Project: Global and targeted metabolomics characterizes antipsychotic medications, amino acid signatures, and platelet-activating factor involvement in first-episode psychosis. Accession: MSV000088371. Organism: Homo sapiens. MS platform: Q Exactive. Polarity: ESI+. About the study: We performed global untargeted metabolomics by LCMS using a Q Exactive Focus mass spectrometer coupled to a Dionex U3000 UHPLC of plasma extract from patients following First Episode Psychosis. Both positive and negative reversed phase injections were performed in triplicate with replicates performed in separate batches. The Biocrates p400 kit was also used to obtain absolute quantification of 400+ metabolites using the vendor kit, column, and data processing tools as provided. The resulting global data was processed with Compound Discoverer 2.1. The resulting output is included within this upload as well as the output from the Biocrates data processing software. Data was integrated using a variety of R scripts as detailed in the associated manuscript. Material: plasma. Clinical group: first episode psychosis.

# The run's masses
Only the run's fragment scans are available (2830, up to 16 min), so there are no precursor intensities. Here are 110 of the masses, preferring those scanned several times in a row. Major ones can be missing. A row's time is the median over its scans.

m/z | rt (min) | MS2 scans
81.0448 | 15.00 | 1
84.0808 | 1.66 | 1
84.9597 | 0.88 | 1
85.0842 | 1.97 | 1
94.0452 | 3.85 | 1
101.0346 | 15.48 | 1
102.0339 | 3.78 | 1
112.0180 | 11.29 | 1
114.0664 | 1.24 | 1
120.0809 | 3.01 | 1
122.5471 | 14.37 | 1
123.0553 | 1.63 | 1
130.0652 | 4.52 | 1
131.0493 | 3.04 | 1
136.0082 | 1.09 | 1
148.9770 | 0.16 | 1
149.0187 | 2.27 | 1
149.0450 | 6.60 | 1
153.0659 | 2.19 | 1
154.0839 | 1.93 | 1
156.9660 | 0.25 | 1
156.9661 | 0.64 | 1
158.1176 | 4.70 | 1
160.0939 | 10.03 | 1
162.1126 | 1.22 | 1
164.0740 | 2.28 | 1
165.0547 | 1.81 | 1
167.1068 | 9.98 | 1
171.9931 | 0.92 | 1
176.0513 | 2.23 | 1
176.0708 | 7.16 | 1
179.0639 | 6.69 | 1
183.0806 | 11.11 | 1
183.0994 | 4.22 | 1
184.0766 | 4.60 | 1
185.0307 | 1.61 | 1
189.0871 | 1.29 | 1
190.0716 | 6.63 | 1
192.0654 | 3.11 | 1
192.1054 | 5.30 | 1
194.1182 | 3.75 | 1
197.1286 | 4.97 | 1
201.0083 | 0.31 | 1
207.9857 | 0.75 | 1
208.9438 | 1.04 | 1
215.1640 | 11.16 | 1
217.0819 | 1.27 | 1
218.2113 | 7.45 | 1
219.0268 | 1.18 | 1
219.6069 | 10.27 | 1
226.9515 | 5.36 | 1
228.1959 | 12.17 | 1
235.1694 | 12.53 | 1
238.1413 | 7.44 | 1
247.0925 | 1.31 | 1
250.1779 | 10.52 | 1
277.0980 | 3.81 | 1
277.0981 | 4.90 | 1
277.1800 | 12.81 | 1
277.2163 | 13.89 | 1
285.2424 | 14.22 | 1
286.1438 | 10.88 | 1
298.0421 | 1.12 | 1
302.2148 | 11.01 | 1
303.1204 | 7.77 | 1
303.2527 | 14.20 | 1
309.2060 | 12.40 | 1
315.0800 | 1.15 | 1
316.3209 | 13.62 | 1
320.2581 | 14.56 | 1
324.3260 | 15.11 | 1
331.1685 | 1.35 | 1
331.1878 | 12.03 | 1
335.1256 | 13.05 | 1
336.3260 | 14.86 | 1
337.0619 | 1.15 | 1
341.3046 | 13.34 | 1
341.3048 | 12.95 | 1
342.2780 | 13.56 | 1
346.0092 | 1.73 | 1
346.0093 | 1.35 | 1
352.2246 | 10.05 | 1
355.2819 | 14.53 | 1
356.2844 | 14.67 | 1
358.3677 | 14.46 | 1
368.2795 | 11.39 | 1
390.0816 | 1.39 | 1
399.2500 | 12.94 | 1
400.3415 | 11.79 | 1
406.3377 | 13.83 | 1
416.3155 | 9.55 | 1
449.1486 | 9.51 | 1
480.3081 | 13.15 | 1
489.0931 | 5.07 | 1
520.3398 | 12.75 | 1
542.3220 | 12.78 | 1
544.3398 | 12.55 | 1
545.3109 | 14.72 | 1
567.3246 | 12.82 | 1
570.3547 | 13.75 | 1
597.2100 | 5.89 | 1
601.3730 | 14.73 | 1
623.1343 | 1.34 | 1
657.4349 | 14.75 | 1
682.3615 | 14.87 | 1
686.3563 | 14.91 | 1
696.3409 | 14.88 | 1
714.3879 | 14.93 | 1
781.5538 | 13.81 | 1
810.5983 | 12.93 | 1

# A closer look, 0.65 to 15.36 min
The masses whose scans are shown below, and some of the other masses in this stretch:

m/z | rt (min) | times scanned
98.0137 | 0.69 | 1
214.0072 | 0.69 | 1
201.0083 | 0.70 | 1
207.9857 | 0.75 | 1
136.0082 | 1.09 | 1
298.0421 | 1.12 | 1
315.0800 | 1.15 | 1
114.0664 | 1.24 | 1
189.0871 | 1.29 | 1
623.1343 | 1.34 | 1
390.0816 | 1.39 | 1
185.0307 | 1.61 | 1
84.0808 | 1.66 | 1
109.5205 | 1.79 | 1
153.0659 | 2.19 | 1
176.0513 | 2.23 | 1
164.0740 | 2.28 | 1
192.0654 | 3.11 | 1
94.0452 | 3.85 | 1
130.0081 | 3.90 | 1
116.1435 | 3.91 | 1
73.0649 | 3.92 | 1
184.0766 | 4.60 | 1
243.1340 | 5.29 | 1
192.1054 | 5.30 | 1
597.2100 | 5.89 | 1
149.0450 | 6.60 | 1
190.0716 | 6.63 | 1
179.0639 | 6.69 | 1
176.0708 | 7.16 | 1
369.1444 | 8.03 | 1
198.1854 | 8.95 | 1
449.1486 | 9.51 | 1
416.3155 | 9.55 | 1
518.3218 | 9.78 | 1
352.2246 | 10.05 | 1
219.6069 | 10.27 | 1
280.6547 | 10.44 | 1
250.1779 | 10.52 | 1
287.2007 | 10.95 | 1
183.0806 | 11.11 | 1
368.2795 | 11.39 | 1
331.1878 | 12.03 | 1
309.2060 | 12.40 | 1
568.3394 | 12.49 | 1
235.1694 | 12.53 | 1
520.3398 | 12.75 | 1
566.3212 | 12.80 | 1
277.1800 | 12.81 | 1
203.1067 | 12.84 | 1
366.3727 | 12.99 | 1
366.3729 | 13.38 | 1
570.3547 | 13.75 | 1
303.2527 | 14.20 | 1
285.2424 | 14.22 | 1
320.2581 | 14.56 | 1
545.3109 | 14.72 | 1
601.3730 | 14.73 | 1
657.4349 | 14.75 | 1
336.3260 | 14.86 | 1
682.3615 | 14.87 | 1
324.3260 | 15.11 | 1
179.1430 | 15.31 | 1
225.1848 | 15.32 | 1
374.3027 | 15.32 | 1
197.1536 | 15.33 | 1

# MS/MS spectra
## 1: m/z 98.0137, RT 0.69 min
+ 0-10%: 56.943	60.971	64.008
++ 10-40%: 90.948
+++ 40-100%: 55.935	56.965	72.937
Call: Likely inorganic or metal-containing ion. (p = 0.80)

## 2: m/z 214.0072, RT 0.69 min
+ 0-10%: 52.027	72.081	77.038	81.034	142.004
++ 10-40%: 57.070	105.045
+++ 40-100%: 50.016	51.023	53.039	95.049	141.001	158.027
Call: Unassigned.

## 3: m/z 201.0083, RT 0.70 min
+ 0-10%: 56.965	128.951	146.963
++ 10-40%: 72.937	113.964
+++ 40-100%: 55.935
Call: Likely inorganic or metal-containing ion. (p = 0.80)

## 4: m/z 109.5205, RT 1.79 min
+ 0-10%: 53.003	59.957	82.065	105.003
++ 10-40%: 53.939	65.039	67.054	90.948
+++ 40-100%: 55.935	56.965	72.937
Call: Likely inorganic or metal-containing ion. (p = 0.80)

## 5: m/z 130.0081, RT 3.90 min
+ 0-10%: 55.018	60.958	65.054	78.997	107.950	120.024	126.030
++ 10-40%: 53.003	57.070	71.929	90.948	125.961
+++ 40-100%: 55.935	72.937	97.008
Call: Likely inorganic or metal-containing ion. (p = 0.80)

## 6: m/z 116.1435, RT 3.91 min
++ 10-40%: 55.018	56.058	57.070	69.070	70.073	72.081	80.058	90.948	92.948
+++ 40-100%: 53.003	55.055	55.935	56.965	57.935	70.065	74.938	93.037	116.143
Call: Precursor loses C3H9N to 57.070. By mass alone: 72.081 C4H10N+, 57.070 C4H9+.

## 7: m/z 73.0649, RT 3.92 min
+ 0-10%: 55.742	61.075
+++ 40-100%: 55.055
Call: Composition C4H9O+; not identified further. (p = 0.98).
Fragment ions:
  m/z 55.055 C4H7+ (H2O lost)
Chance of each structure for C4H8O [M+H]+:
  2-methylpropanal, CC(C)C=O 0.14
  Butanone, CCC(C)=O 0.08
  Butanal, CCCC=O 0.04
  something else 0.74

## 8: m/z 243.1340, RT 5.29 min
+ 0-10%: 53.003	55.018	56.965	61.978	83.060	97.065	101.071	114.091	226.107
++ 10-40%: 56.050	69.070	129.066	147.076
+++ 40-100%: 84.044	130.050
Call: Ion C11H19N2O4+, likely [M+H]+ of C11H18N2O4; structure open. (p = 0.73).
Fragment ions:
  m/z 53.003 C3HO+
  m/z 55.018 C3H3O+
  m/z 56.050 C3H6N+
  m/z 69.070 C5H9+
  m/z 83.060 C4H7N2+
  m/z 84.044 C4H6NO+
  m/z 97.065 C6H9O+
  m/z 101.071 C4H9N2O+
  m/z 114.091 C6H12NO+
  m/z 129.066 C5H9N2O2+
  m/z 130.050 C5H8NO3+
  m/z 147.076 C5H11N2O3+ (C6H8O lost)

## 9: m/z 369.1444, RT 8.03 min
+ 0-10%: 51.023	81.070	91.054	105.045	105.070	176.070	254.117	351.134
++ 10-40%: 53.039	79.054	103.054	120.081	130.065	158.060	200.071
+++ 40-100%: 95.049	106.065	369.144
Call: Ion C20H21N2O5+; neutral C20H20N2O5, RDBE 12; structure open.
Fragment ions:
  m/z 51.023 C4H3+
  m/z 53.039 C4H5+
  m/z 79.054 C6H7+
  m/z 81.070 C6H9+
  m/z 91.054 C7H7+
  m/z 95.049 C6H7O+
  m/z 103.054 C8H7+
  m/z 105.045 C6H5N2+
  m/z 105.070 C8H9+
  m/z 106.065 C7H8N+
  m/z 120.081 C8H10N+
  m/z 130.065 C9H8N+
  m/z 158.060 C10H8NO+
  m/z 176.070 C10H10NO2+
  m/z 200.071 C12H10NO2+
  m/z 254.117 C16H16NO2+
  m/z 351.134 C20H19N2O4+ (H2O lost)
  m/z 369.144 precursor

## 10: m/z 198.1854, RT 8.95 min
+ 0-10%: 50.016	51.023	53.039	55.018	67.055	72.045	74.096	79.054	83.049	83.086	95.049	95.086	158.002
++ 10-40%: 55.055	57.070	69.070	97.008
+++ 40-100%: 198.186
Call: Composition C12H24NO+; not identified further. (p = 1.00).
Fragment ions:
  m/z 51.023 C4H3+
  m/z 53.039 C4H5+
  m/z 55.018 C3H3O+
  m/z 55.055 C4H7+
  m/z 57.070 C4H9+
  m/z 67.055 C5H7+
  m/z 69.070 C5H9+
  m/z 72.045 C3H6NO+
  m/z 74.096 C4H12N+
  m/z 79.054 C6H7+
  m/z 83.049 C5H7O+
  m/z 83.086 C6H11+
  m/z 95.049 C6H7O+
  m/z 95.086 C7H11+
  m/z 198.186 precursor

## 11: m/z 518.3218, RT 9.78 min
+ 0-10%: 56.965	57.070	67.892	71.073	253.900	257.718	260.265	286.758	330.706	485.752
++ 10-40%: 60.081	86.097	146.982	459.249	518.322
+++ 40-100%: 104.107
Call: Probably LPC 16:0, C24H50NO7P, as [M+Na]+. (p = 0.72).
Fragment ions:
  m/z 57.070 C4H9+
  m/z 60.081 C3H10N+
  m/z 86.097 C5H12N+
  m/z 104.107 C5H14NO+
  m/z 146.982 C2H5NaO4P+
  m/z 459.249 C21H41NaO7P+ (C3H9N lost)
  m/z 518.322 precursor

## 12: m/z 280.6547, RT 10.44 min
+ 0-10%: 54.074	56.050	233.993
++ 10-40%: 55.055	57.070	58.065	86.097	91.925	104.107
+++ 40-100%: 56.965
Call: By mass alone: 58.065 C3H8N+, 57.070 C4H9+, 56.050 C3H6N+, 55.055 C4H7+.

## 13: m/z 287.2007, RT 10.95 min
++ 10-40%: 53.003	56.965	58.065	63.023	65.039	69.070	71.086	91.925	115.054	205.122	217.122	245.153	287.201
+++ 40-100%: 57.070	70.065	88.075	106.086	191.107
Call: Precursor loses C3H6 to 245.153. By mass alone: 115.054 C9H7+, 71.086 C5H11+, 70.065 C4H8N+, 69.070 C5H9+, 65.039 C5H5+, 63.023 C5H3+, 58.065 C3H8N+, 57.070 C4H9+. Possible markers: 70.065 (proline immonium).

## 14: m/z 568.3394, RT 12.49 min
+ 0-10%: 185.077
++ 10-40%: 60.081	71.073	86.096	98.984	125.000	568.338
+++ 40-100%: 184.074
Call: Composition C30H51NO7P+; not identified further. (p = 1.00).
Fragment ions:
  m/z 60.081 C3H10N+
  m/z 86.096 C5H12N+
  m/z 98.984 H4O4P+
  m/z 125.000 C2H6O4P+
  m/z 184.074 C5H15NO4P+
  m/z 568.338 precursor

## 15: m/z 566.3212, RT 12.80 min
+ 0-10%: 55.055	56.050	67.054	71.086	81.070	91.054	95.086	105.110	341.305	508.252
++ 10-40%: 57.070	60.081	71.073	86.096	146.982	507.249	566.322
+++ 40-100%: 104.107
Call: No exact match. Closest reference: LPC 14:0 ([M+Na]+ 490.2904), shifted by +76.0313 (+C6H4). Likely C28H50NO7P, observed as [M+Na]+. The formula is firmer than the structure.
Fragment ions:
  m/z 57.070 C4H9+
  m/z 60.081 C3H10N+
  m/z 71.086 C5H11+
  m/z 81.070 C6H9+
  m/z 86.096 C5H12N+
  m/z 95.086 C7H11+
  m/z 104.107 C5H14NO+
  m/z 146.982 C2H5NaO4P+
  m/z 507.249 C25H41NaO7P+ (C3H9N lost)
  m/z 566.322 precursor

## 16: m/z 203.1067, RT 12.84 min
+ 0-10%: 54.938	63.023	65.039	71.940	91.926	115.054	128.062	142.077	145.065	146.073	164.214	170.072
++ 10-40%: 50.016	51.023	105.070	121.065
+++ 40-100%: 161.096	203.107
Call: Composition C13H15O2+; not identified further. (p = 1.00).
Fragment ions:
  m/z 50.016 C4H2+•
  m/z 51.023 C4H3+
  m/z 63.023 C5H3+
  m/z 65.039 C5H5+
  m/z 105.070 C8H9+ (C5H6O2 lost)
  m/z 115.054 C9H7+ (C4H8O2 lost)
  m/z 121.065 C8H9O+ (C5H6O lost)
  m/z 128.062 C10H8+•
  m/z 142.077 C11H10+•
  m/z 145.065 C10H9O+ (C3H6O lost)
  m/z 146.073 C10H10O+•
  m/z 161.096 C11H13O+ (C2H2O lost)
  m/z 170.072 C12H10O+•
  m/z 203.107 precursor

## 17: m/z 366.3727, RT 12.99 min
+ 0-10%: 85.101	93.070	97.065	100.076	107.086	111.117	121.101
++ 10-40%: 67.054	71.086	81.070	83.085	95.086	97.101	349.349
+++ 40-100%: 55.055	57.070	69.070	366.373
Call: Composition C24H48NO+; not identified further. (p = 1.00). Class: Fatty Acyls.
Fragment ions:
  m/z 55.055 C4H7+
  m/z 57.070 C4H9+
  m/z 67.054 C5H7+
  m/z 69.070 C5H9+
  m/z 71.086 C5H11+
  m/z 81.070 C6H9+
  m/z 83.085 C6H11+
  m/z 85.101 C6H13+
  m/z 93.070 C7H9+
  m/z 95.086 C7H11+
  m/z 97.065 C6H9O+
  m/z 97.101 C7H13+
  m/z 100.076 C5H10NO+
  m/z 107.086 C8H11+
  m/z 111.117 C8H15+
  m/z 121.101 C9H13+
  m/z 366.373 precursor

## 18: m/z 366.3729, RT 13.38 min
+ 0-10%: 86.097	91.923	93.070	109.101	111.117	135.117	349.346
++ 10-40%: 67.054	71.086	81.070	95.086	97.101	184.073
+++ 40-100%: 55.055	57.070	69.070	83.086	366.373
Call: C24H48NO+ fits the precursor's mass; [M+H]+ of C24H47NO. Structure not assigned.
Fragment ions:
  m/z 55.055 C4H7+
  m/z 57.070 C4H9+
  m/z 67.054 C5H7+
  m/z 69.070 C5H9+
  m/z 71.086 C5H11+
  m/z 81.070 C6H9+
  m/z 83.086 C6H11+
  m/z 86.097 C5H12N+
  m/z 93.070 C7H9+
  m/z 95.086 C7H11+
  m/z 97.101 C7H13+
  m/z 109.101 C8H13+
  m/z 111.117 C8H15+
  m/z 135.117 C10H15+
  m/z 349.346 C24H45O+ (NH3 lost)
  m/z 366.373 precursor

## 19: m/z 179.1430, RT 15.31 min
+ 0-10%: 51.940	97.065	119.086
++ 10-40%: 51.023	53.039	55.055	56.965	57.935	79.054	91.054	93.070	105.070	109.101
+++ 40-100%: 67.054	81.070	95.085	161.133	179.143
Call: Composition C12H19O+; not identified further. (p = 1.00).
Fragment ions:
  m/z 51.023 C4H3+
  m/z 53.039 C4H5+
  m/z 55.055 C4H7+
  m/z 67.054 C5H7+
  m/z 79.054 C6H7+
  m/z 81.070 C6H9+ (C6H10O lost)
  m/z 91.054 C7H7+ (C5H12O lost)
  m/z 93.070 C7H9+ (C5H10O lost)
  m/z 95.085 C7H11+ (C5H8O lost)
  m/z 97.065 C6H9O+ (C6H10 lost)
  m/z 105.070 C8H9+ (C4H10O lost)
  m/z 109.101 C8H13+ (C4H6O lost)
  m/z 119.086 C9H11+ (C3H8O lost)
  m/z 161.133 C12H17+ (H2O lost)
  m/z 179.143 precursor

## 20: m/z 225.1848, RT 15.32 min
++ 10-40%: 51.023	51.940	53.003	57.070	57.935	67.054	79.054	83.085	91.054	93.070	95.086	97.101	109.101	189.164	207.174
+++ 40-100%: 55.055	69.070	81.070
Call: Composition C14H25O2+; not identified further. (p = 1.00).
Fragment ions:
  m/z 51.023 C4H3+
  m/z 53.003 C3HO+
  m/z 55.055 C4H7+
  m/z 57.070 C4H9+
  m/z 67.054 C5H7+
  m/z 69.070 C5H9+
  m/z 79.054 C6H7+
  m/z 81.070 C6H9+
  m/z 83.085 C6H11+
  m/z 91.054 C7H7+
  m/z 93.070 C7H9+
  m/z 95.086 C7H11+
  m/z 97.101 C7H13+
  m/z 109.101 C8H13+
  m/z 189.164 C14H21+ (2 H2O lost)
  m/z 207.174 C14H23O+ (H2O lost)

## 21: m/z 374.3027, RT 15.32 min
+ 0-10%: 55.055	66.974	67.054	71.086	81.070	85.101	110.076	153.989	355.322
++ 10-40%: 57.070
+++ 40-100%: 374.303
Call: Composition C22H41NNaO2+; not identified further. Another ion of the same compound would help confirm this. (p = 0.97).
Fragment ions:
  m/z 55.055 C4H7+
  m/z 57.070 C4H9+
  m/z 67.054 C5H7+
  m/z 71.086 C5H11+
  m/z 81.070 C6H9+
  m/z 85.101 C6H13+
  m/z 374.303 precursor

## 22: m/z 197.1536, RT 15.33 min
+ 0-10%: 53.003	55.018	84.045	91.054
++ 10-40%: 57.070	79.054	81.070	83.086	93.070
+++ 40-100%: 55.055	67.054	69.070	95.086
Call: Composition C12H21O2+; not identified further. (p = 1.00).
Fragment ions:
  m/z 53.003 C3HO+
  m/z 55.018 C3H3O+
  m/z 55.055 C4H7+
  m/z 57.070 C4H9+
  m/z 67.054 C5H7+
  m/z 69.070 C5H9+
  m/z 79.054 C6H7+
  m/z 81.070 C6H9+
  m/z 83.086 C6H11+
  m/z 91.054 C7H7+
  m/z 93.070 C7H9+
  m/z 95.086 C7H11+

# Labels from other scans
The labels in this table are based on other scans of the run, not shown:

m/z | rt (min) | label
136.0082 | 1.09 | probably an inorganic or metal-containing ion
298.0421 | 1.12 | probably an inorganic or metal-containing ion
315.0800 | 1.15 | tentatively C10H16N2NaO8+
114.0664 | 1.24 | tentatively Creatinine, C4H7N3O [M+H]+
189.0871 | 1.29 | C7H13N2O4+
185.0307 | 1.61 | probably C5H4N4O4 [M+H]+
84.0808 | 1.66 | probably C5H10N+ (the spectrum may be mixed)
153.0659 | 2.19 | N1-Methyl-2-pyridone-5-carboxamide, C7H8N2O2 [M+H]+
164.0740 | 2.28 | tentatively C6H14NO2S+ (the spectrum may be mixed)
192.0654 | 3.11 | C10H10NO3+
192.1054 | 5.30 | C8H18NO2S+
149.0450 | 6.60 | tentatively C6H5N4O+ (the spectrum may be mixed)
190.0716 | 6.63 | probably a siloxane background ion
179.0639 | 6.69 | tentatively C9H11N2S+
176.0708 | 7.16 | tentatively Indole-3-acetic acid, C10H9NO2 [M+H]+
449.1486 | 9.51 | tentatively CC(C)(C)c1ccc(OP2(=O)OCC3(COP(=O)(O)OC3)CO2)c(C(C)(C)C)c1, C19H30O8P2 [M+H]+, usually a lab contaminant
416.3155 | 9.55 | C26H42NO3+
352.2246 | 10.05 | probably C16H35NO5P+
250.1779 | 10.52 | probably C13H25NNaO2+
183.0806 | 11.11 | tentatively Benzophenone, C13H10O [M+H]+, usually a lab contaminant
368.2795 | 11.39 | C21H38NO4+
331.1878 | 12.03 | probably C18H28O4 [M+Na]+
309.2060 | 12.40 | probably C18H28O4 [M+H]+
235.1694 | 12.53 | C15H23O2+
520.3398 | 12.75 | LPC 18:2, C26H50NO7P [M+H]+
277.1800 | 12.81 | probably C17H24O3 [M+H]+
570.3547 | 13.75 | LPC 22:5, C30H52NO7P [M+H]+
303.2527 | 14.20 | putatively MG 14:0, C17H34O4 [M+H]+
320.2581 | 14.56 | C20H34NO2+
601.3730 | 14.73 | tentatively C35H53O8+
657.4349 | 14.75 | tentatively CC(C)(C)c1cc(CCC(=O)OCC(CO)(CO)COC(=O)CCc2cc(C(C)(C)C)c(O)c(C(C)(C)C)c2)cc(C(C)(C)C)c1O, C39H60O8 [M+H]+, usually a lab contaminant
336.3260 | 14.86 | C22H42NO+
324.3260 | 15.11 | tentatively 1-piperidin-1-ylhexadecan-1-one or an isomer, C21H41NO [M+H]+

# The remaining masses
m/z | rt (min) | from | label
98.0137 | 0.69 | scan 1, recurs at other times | probably an inorganic or metal-containing ion (perhaps background, or a peak's tail)
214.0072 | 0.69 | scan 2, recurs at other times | unlabelled (perhaps background, or a peak's tail)
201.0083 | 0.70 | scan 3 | probably an inorganic or metal-containing ion
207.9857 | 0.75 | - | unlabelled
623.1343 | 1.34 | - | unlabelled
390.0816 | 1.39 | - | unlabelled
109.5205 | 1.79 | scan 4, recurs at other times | probably an inorganic or metal-containing ion (perhaps background, or a peak's tail)
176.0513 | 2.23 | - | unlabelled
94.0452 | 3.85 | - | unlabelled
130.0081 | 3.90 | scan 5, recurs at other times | probably an inorganic or metal-containing ion (perhaps background, or a peak's tail)
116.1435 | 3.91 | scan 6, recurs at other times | unlabelled (perhaps background, or a peak's tail)
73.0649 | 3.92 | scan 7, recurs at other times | C4H9O+ (perhaps background, or a peak's tail)
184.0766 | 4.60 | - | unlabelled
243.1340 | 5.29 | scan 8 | probably C11H18N2O4 [M+H]+
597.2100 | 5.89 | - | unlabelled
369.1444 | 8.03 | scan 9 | C20H21N2O5+
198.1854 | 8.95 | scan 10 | C12H24NO+
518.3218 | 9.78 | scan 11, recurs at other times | likely LPC 16:0, C24H50NO7P [M+Na]+ (perhaps background, or a peak's tail)
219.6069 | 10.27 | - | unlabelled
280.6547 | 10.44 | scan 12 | unlabelled
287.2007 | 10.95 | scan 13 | unlabelled
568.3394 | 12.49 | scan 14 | C30H51NO7P+
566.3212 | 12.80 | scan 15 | probably C28H50NO7P [M+Na]+
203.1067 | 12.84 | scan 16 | C13H15O2+
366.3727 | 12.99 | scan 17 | C24H48NO+
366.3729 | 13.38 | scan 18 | probably C24H47NO [M+H]+
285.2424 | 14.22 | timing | probably [M+H-H2O]+ of the molecule that gives 303.2527 (putatively MG 14:0)
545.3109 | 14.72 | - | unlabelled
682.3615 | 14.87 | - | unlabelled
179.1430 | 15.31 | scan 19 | C12H19O+
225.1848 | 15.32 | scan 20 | C14H25O2+
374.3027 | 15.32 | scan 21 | probably C22H41NNaO2+
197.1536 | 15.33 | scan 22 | C12H21O2+

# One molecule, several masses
- At 14.20 min, 2 masses probably come from one molecule, putatively MG 14:0 (C17H34O4): 303.2527 [M+H]+ and 285.2424 [M+H-H2O]+.